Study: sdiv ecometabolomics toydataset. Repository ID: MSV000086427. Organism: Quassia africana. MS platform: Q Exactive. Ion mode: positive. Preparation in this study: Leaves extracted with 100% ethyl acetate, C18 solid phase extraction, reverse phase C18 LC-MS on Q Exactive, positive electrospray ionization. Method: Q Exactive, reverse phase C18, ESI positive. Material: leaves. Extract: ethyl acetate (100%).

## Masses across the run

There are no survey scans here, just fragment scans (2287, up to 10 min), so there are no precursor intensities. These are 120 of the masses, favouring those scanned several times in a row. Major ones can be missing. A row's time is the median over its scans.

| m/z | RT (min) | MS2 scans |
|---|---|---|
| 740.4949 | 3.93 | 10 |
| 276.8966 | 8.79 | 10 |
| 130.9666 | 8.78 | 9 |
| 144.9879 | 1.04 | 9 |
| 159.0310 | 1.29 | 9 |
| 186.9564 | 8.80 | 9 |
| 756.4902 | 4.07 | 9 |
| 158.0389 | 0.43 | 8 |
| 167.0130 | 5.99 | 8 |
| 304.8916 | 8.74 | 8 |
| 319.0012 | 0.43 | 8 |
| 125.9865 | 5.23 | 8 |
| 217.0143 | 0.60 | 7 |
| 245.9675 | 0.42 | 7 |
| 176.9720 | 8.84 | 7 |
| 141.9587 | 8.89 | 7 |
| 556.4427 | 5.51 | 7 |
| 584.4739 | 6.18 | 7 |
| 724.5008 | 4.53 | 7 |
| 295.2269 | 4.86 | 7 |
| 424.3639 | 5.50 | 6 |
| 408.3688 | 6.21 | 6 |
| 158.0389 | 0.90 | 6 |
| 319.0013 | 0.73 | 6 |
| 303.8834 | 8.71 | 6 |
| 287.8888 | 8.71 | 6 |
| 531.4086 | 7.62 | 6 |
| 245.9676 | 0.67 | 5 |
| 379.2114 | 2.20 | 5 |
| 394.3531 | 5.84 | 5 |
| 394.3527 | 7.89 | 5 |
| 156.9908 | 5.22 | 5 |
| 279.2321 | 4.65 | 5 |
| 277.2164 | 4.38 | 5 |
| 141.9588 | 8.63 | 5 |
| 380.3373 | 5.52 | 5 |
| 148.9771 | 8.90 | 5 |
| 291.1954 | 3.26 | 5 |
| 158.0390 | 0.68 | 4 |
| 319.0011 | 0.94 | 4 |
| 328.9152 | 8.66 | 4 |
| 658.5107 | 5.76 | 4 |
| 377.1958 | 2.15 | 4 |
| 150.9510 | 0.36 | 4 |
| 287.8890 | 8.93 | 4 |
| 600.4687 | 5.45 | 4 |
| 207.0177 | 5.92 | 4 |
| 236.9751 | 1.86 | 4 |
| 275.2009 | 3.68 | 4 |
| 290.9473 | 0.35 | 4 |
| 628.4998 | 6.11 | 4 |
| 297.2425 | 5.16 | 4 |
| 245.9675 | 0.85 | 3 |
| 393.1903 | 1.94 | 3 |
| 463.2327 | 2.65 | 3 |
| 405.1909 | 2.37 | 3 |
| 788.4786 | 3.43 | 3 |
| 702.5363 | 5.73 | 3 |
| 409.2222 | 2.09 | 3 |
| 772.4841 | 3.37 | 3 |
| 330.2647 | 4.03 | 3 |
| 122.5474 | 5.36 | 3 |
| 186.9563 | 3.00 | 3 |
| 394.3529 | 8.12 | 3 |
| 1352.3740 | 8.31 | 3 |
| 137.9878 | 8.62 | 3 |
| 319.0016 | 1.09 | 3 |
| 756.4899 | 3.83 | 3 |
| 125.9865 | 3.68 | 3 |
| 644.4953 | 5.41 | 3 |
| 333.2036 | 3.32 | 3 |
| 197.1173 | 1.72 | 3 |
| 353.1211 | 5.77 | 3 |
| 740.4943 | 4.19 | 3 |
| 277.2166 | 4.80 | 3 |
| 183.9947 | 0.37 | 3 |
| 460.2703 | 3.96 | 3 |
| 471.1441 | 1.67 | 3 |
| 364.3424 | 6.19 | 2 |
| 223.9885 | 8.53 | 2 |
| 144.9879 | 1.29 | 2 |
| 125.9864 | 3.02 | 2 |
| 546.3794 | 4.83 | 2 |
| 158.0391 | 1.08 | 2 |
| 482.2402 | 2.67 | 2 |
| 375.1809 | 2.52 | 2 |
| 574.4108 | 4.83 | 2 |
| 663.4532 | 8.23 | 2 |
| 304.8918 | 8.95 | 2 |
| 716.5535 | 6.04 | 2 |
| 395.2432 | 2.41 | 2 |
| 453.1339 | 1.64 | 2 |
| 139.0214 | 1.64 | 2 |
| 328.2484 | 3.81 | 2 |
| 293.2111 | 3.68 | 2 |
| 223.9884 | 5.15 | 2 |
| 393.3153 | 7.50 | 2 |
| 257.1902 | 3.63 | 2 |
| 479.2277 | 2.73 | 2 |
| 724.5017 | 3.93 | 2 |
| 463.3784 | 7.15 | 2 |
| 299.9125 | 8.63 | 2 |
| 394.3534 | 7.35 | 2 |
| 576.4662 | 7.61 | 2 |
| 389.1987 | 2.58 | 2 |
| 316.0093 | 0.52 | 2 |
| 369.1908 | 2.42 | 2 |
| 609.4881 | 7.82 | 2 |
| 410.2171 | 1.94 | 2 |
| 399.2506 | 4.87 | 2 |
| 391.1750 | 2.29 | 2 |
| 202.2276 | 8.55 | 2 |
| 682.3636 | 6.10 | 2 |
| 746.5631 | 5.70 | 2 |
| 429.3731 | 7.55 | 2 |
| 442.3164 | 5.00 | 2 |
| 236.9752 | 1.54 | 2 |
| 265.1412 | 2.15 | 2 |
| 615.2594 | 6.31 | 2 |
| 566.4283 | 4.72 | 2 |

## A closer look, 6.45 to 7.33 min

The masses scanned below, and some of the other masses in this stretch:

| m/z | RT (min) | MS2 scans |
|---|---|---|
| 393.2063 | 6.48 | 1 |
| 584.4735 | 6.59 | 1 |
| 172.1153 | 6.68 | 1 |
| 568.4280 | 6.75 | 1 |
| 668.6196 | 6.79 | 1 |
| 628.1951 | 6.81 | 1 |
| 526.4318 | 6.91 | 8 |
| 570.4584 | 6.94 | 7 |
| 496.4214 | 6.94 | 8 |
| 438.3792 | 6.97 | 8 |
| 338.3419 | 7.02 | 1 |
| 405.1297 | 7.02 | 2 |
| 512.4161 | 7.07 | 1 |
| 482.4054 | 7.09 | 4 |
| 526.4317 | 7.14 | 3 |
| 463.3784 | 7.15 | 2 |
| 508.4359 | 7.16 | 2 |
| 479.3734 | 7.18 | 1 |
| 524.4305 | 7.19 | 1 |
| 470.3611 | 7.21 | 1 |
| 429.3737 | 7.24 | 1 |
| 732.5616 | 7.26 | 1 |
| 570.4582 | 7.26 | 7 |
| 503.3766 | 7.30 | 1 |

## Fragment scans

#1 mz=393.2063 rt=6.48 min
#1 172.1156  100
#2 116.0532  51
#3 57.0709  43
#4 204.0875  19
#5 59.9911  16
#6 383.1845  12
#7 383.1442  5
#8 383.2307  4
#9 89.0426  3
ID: Likely formula C18H36N2OS3 ([M+H]+, ion C18H37N2OS3+). Confidence 0.87.
Ranked candidates for C18H36N2OS3 [M+H]+:
CCCCN(CCCC)C(=O)SSC(=S)N(CCCC)CCCC (in silico), p=16%
CCCCN(CCCC)C(=S)S(=O)C(=S)N(CCCC)CCCC (in silico), p=3%
other, p=81%
Peak assignments:
m/z 57.0709 C4H9+
m/z 59.9911 CH2NS+
m/z 116.0532 C5H10NS+
m/z 172.1156 C9H18NS+
m/z 204.0875 C9H18NS2+

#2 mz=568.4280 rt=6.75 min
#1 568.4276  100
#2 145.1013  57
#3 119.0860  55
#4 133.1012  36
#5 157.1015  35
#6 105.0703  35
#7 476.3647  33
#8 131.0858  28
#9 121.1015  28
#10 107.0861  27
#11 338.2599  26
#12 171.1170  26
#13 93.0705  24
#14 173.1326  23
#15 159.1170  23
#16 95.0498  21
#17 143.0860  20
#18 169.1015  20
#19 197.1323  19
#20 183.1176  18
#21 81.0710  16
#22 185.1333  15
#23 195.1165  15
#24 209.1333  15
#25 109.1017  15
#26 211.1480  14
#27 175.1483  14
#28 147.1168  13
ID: No annotation.

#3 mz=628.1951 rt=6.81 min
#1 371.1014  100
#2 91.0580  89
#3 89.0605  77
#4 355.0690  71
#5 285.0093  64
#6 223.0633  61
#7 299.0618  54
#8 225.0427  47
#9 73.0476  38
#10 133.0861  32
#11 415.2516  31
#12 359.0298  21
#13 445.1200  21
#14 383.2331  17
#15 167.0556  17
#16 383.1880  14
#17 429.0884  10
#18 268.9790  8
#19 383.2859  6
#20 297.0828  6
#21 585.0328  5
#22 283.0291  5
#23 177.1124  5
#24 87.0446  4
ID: Not annotated.

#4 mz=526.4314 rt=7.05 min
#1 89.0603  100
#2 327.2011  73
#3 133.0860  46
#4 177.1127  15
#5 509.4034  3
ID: Likely formula C27H56O8 ([M+NH4]+, ion C27H60NO8+). Confidence 0.98. Class: Organooxygen compounds.
Ranked candidates for C27H56O8 [M+NH4]+:
CCCCCCCCCCCCCOCCOCCOCCOCCOCCOCCOCCO, p=19%
CCCCCCCCCCCC(C)OCCOCCOCCOCCOCCOCCOCCO (in silico), p=10%
other, p=71%

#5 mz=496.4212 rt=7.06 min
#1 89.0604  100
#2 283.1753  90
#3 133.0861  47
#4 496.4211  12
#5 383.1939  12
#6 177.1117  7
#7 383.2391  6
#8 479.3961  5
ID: Likely formula C26H54O7 ([M+NH4]+, ion C26H58NO7+). Confidence 0.91. Class: Organooxygen compounds.
Peak assignments:
m/z 283.1753 C12H27O7+
m/z 479.3961 C26H55O7+ (loss of NH3)
m/z 496.4211 C26H58NO7+ precursor

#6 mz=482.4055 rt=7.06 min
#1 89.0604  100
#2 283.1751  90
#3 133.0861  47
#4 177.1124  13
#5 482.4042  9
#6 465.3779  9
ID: Likely formula C25H52O7 ([M+NH4]+, ion C25H56NO7+). Confidence 0.92.
Ranked candidates for C25H52O7 [M+NH4]+:
CCCCCCCCCCCCCOCCOCCOCCOCCOCCOCCO, p=28%
CCCCCCCCCCCC(C)OCCOCCOCCOCCOCCOCCO (in silico), p=6%
other, p=66%
Peak assignments:
m/z 283.1751 C12H27O7+
m/z 482.4042 C25H56NO7+ precursor

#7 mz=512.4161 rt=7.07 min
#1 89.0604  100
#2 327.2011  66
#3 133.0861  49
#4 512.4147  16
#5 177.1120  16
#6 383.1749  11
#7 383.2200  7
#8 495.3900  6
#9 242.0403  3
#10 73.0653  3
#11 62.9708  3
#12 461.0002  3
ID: Likely formula C26H54O8 ([M+NH4]+, ion C26H58NO8+). Confidence 0.95. Class: Organooxygen compounds.
Peak assignments:
m/z 89.0604 C4H9O2+
m/z 133.0861 C6H13O3+
m/z 177.1120 C8H17O4+
m/z 495.3900 C26H55O8+ (loss of NH3)
m/z 512.4147 C26H58NO8+ precursor

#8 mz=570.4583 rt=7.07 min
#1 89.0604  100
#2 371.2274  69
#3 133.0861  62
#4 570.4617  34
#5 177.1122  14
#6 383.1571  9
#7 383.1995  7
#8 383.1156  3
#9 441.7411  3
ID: Likely formula C29H60O9 ([M+NH4]+, ion C29H64NO9+). Confidence 0.93. Class: Organooxygen compounds.
Ranked candidates for C29H60O9 [M+NH4]+:
CCCCCCCCCCCC(C)OCCOCCOCCOCCOCCOCCOCCOCCO, p=26%
CCCCCCCCCCCCCOCCOCCOCCOCCOCCOCCOCCOCCO, p=14%
CCCCCCCCCCC(CC)OCCOCCOCCOCCOCCOCCOCCOCCO (in silico), p=4%
CCCCCCC(CCCCCC)OCCOCCOCCOCCOCCOCCOCCOCCO (in silico), p=3%
other, p=53%
Peak assignments:
m/z 89.0604 C4H9O2+
m/z 133.0861 C6H13O3+
m/z 177.1122 C8H17O4+
m/z 371.2274 C16H35O9+
m/z 570.4617 C29H64NO9+ precursor

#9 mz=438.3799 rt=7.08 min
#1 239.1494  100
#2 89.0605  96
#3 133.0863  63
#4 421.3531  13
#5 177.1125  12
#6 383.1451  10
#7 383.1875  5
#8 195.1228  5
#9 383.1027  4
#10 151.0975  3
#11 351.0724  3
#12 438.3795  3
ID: Likely formula C23H48O6 ([M+NH4]+, ion C23H52NO6+). Confidence 0.96. Class: Organooxygen compounds.
Peak assignments:
m/z 195.1228 C8H19O5+
m/z 239.1494 C10H23O6+
m/z 421.3531 C23H49O6+ (loss of NH3)
m/z 438.3795 C23H52NO6+ precursor

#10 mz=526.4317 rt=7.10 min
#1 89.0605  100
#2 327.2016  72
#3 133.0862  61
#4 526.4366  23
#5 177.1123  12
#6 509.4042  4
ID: Likely formula C27H56O8 ([M+NH4]+, ion C27H60NO8+). Confidence 0.98. Class: Organooxygen compounds.
Ranked candidates for C27H56O8 [M+NH4]+:
CCCCCCCCCCCCCOCCOCCOCCOCCOCCOCCOCCO, p=19%
CCCCCCCCCCCC(C)OCCOCCOCCOCCOCCOCCOCCO (in silico), p=10%
other, p=71%
Peak assignments:
m/z 327.2016 C14H31O8+
m/z 526.4366 C27H60NO8+ precursor

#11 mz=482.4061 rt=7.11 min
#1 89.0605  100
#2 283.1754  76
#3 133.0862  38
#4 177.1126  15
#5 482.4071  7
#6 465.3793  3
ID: Likely formula C25H52O7 ([M+NH4]+, ion C25H56NO7+). Confidence 0.93. Class: Organooxygen compounds.
Ranked candidates for C25H52O7 [M+NH4]+:
CCCCCCCCCCCCCOCCOCCOCCOCCOCCOCCO, p=28%
CCCCCCCCCCCC(C)OCCOCCOCCOCCOCCOCCO (in silico), p=6%
other, p=66%
Peak assignments:
m/z 283.1754 C12H27O7+
m/z 482.4071 C25H56NO7+ precursor

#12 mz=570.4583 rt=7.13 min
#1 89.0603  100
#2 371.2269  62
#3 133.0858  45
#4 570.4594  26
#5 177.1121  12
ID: Likely formula C29H60O9 ([M+NH4]+, ion C29H64NO9+). Confidence 0.95. Class: Organooxygen compounds.
Ranked candidates for C29H60O9 [M+NH4]+:
CCCCCCCCCCCC(C)OCCOCCOCCOCCOCCOCCOCCOCCO, p=26%
CCCCCCCCCCCCCOCCOCCOCCOCCOCCOCCOCCOCCO, p=14%
CCCCCCCCCCC(CC)OCCOCCOCCOCCOCCOCCOCCOCCO (in silico), p=4%
CCCCCCC(CCCCCC)OCCOCCOCCOCCOCCOCCOCCOCCO (in silico), p=3%
other, p=53%
Peak assignments:
m/z 89.0603 C4H9O2+
m/z 133.0858 C6H13O3+
m/z 177.1121 C8H17O4+
m/z 570.4594 C29H64NO9+ precursor

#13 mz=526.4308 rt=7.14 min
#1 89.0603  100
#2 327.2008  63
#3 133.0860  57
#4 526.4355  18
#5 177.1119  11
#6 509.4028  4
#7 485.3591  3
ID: Likely formula C27H56O8 ([M+NH4]+, ion C27H60NO8+). Confidence 0.98. Class: Organooxygen compounds.
Ranked candidates for C27H56O8 [M+NH4]+:
CCCCCCCCCCCCCOCCOCCOCCOCCOCCOCCOCCO, p=19%
CCCCCCCCCCCC(C)OCCOCCOCCOCCOCCOCCOCCO (in silico), p=10%
other, p=71%

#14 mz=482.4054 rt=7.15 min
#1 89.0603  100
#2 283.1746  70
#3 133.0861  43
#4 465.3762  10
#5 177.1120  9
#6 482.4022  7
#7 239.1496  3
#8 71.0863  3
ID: Likely formula C25H52O7 ([M+NH4]+, ion C25H56NO7+). Confidence 0.92. Class: Organooxygen compounds.
Ranked candidates for C25H52O7 [M+NH4]+:
CCCCCCCCCCCCCOCCOCCOCCOCCOCCOCCO, p=28%
CCCCCCCCCCCC(C)OCCOCCOCCOCCOCCOCCO (in silico), p=6%
other, p=66%

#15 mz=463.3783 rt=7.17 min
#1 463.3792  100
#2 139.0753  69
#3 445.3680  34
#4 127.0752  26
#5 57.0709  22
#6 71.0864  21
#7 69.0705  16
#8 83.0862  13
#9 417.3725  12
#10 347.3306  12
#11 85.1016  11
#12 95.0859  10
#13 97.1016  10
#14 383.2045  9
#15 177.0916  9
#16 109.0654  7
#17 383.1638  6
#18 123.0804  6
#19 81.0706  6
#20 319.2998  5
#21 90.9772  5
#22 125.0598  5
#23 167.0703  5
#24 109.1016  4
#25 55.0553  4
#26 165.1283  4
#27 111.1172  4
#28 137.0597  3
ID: Ion formula C29H51O4+; adduct and structure open. Confidence 0.98.
Peak assignments:
m/z 55.0553 C4H7+
m/z 57.0709 C4H9+
m/z 69.0705 C5H9+
m/z 71.0864 C5H11+
m/z 81.0706 C6H9+
m/z 83.0862 C6H11+
m/z 85.1016 C6H13+
m/z 95.0859 C7H11+
m/z 97.1016 C7H13+
m/z 109.0654 C7H9O+
m/z 109.1016 C8H13+
m/z 111.1172 C8H15+
m/z 123.0804 C8H11O+
m/z 125.0598 C7H9O2+
m/z 127.0752 C7H11O2+
m/z 137.0597 C8H9O2+
m/z 139.0753 C8H11O2+
m/z 165.1283 C11H17O+
m/z 167.0703 C9H11O3+
m/z 177.0916 C11H13O2+
m/z 319.2998 C22H39O+
m/z 417.3725 C28H49O2+ (loss of CH2O2)
m/z 445.3680 C29H49O3+ (loss of H2O)
m/z 463.3792 C29H51O4+ precursor

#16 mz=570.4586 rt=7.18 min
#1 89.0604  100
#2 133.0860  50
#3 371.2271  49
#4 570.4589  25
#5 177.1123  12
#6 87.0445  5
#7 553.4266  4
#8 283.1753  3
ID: Likely formula C29H60O9 ([M+NH4]+, ion C29H64NO9+). Confidence 0.94. Class: Organooxygen compounds.
Ranked candidates for C29H60O9 [M+NH4]+:
CCCCCCCCCCCC(C)OCCOCCOCCOCCOCCOCCOCCOCCO, p=26%
CCCCCCCCCCCCCOCCOCCOCCOCCOCCOCCOCCOCCO, p=14%
CCCCCCCCCCC(CC)OCCOCCOCCOCCOCCOCCOCCOCCO (in silico), p=4%
CCCCCCC(CCCCCC)OCCOCCOCCOCCOCCOCCOCCOCCO (in silico), p=3%
other, p=53%
Peak assignments:
m/z 87.0445 C4H7O2+
m/z 89.0604 C4H9O2+
m/z 133.0860 C6H13O3+
m/z 177.1123 C8H17O4+
m/z 570.4589 C29H64NO9+ precursor

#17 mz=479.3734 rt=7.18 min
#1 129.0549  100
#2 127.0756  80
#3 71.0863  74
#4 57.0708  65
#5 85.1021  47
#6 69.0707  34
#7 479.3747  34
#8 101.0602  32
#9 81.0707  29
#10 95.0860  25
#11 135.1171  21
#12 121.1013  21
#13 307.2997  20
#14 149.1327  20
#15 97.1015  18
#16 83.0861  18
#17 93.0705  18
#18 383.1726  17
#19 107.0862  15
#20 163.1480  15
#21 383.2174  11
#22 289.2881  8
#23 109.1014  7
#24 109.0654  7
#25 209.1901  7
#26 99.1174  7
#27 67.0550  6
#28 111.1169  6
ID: Best ion formula, uncertain: C29H51O5+. Another ion of the same compound would help confirm this. Confidence 0.78.
Peak assignments:
m/z 57.0708 C4H9+
m/z 67.0550 C5H7+
m/z 69.0707 C5H9+
m/z 71.0863 C5H11+
m/z 81.0707 C6H9+
m/z 83.0861 C6H11+
m/z 85.1021 C6H13+
m/z 93.0705 C7H9+
m/z 95.0860 C7H11+
m/z 97.1015 C7H13+
m/z 99.1174 C7H15+
m/z 101.0602 C5H9O2+
m/z 107.0862 C8H11+
m/z 109.0654 C7H9O+
m/z 109.1014 C8H13+
m/z 111.1169 C8H15+
m/z 121.1013 C9H13+
m/z 127.0756 C7H11O2+
m/z 129.0549 C6H9O3+
m/z 135.1171 C10H15+
m/z 149.1327 C11H17+
m/z 163.1480 C12H19+
m/z 209.1901 C14H25O+
m/z 307.2997 C21H39O+
m/z 479.3747 C29H51O5+ precursor

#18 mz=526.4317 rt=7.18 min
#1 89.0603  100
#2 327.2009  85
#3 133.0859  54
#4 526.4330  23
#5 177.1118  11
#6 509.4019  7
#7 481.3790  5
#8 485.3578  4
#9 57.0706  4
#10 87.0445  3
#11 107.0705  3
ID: Likely formula C27H56O8 ([M+NH4]+, ion C27H60NO8+). Confidence 0.98. Class: Organooxygen compounds.
Ranked candidates for C27H56O8 [M+NH4]+:
CCCCCCCCCCCCCOCCOCCOCCOCCOCCOCCOCCO, p=19%
CCCCCCCCCCCC(C)OCCOCCOCCOCCOCCOCCOCCO (in silico), p=10%
other, p=71%

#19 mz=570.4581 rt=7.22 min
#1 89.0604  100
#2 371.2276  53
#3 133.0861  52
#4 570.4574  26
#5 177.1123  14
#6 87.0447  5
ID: Likely formula C29H60O9 ([M+NH4]+, ion C29H64NO9+). Confidence 0.95. Class: Organooxygen compounds.
Ranked candidates for C29H60O9 [M+NH4]+:
CCCCCCCCCCCC(C)OCCOCCOCCOCCOCCOCCOCCOCCO, p=26%
CCCCCCCCCCCCCOCCOCCOCCOCCOCCOCCOCCOCCO, p=14%
CCCCCCCCCCC(CC)OCCOCCOCCOCCOCCOCCOCCOCCO (in silico), p=4%
CCCCCCC(CCCCCC)OCCOCCOCCOCCOCCOCCOCCOCCO (in silico), p=3%
other, p=53%
Peak assignments:
m/z 87.0447 C4H7O2+
m/z 89.0604 C4H9O2+
m/z 133.0861 C6H13O3+
m/z 177.1123 C8H17O4+
m/z 371.2276 C16H35O9+
m/z 570.4574 C29H64NO9+ precursor

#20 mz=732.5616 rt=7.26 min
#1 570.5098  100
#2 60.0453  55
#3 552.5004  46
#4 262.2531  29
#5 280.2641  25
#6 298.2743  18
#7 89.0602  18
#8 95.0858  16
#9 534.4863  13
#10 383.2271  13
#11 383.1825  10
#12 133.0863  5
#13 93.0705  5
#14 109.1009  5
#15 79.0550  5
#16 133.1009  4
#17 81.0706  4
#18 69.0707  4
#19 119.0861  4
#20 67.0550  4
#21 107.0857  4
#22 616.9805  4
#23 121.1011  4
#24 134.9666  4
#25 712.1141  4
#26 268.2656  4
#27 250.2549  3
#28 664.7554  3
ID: Likely formula C40H77NO10 ([M+H]+, ion C40H78NO10+). Confidence 0.94. Class: Sphingolipids.
Peak assignments:
m/z 60.0453 C2H6NO+
m/z 67.0550 C5H7+
m/z 69.0707 C5H9+
m/z 79.0550 C6H7+
m/z 81.0706 C6H9+
m/z 93.0705 C7H9+
m/z 95.0858 C7H11+
m/z 109.1009 C8H13+
m/z 119.0861 C9H11+
m/z 133.1009 C10H13+
m/z 262.2531 C18H32N+
m/z 280.2641 C18H34NO+
m/z 298.2743 C18H36NO2+
m/z 552.5004 C34H66NO4+
m/z 570.5098 C34H68NO5+

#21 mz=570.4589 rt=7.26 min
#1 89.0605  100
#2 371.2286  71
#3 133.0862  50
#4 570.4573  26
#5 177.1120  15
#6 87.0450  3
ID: Likely formula C29H60O9 ([M+NH4]+, ion C29H64NO9+). Confidence 0.95. Class: Organooxygen compounds.
Ranked candidates for C29H60O9 [M+NH4]+:
CCCCCCCCCCCC(C)OCCOCCOCCOCCOCCOCCOCCOCCO, p=26%
CCCCCCCCCCCCCOCCOCCOCCOCCOCCOCCOCCOCCO, p=14%
CCCCCCCCCCC(CC)OCCOCCOCCOCCOCCOCCOCCOCCO (in silico), p=4%
CCCCCCC(CCCCCC)OCCOCCOCCOCCOCCOCCOCCOCCO (in silico), p=3%
other, p=53%
Peak assignments:
m/z 89.0605 C4H9O2+
m/z 133.0862 C6H13O3+
m/z 177.1120 C8H17O4+
m/z 371.2286 C16H35O9+
m/z 570.4573 C29H64NO9+ precursor

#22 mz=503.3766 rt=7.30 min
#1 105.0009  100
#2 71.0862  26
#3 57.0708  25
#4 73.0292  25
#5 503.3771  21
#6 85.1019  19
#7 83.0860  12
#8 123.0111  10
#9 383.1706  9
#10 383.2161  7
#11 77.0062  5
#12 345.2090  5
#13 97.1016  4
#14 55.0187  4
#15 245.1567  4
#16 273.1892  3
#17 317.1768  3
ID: Likely formula C28H54O5S ([M+H]+, ion C28H55O5S+). Confidence 0.81.
Peak assignments:
m/z 57.0708 C4H9+
m/z 71.0862 C5H11+
m/z 73.0292 C3H5O2+
m/z 77.0062 C2H5OS+
m/z 83.0860 C6H11+
m/z 85.1019 C6H13+
m/z 97.1016 C7H13+
m/z 105.0009 C3H5O2S+
m/z 123.0111 C3H7O3S+
m/z 503.3771 C28H55O5S+ precursor

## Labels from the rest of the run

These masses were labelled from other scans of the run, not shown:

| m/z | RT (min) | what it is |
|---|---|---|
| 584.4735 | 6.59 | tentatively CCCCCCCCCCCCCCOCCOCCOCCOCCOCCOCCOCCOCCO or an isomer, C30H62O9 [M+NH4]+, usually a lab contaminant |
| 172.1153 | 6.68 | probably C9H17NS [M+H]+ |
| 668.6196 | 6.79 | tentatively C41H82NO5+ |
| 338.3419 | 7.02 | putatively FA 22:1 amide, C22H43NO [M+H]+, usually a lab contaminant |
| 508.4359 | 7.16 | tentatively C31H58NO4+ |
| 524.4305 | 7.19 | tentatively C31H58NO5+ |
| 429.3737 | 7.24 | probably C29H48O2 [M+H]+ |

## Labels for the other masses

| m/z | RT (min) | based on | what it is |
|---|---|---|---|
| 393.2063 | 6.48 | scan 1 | probably C18H36N2OS3 [M+H]+ |
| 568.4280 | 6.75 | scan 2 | not assigned |
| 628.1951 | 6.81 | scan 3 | not assigned |
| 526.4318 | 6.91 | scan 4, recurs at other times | probably C27H56O8 [M+NH4]+ (perhaps background, or a peak's tail) |
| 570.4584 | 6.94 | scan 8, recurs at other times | probably C29H60O9 [M+NH4]+ (perhaps background, or a peak's tail) |
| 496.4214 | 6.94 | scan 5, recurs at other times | probably C26H54O7 [M+NH4]+ (perhaps background, or a peak's tail) |
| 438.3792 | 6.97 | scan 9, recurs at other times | probably C23H48O6 [M+NH4]+ (perhaps background, or a peak's tail) |
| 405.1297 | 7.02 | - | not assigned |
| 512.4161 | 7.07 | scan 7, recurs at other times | probably C26H54O8 [M+NH4]+ (perhaps background, or a peak's tail) |
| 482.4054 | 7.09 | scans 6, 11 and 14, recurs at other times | probably C25H52O7 [M+NH4]+ (perhaps background, or a peak's tail) |
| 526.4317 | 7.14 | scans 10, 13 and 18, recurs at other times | probably C27H56O8 [M+NH4]+ (perhaps background, or a peak's tail) |
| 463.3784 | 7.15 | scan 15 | C29H51O4+ |
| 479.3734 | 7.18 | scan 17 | tentatively C29H51O5+ |
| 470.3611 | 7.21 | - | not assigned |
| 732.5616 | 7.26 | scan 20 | probably C40H77NO10 [M+H]+ |
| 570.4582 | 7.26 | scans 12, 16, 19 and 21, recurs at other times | probably C29H60O9 [M+NH4]+ (perhaps background, or a peak's tail) |
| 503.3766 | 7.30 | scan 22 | probably C28H54O5S [M+H]+ |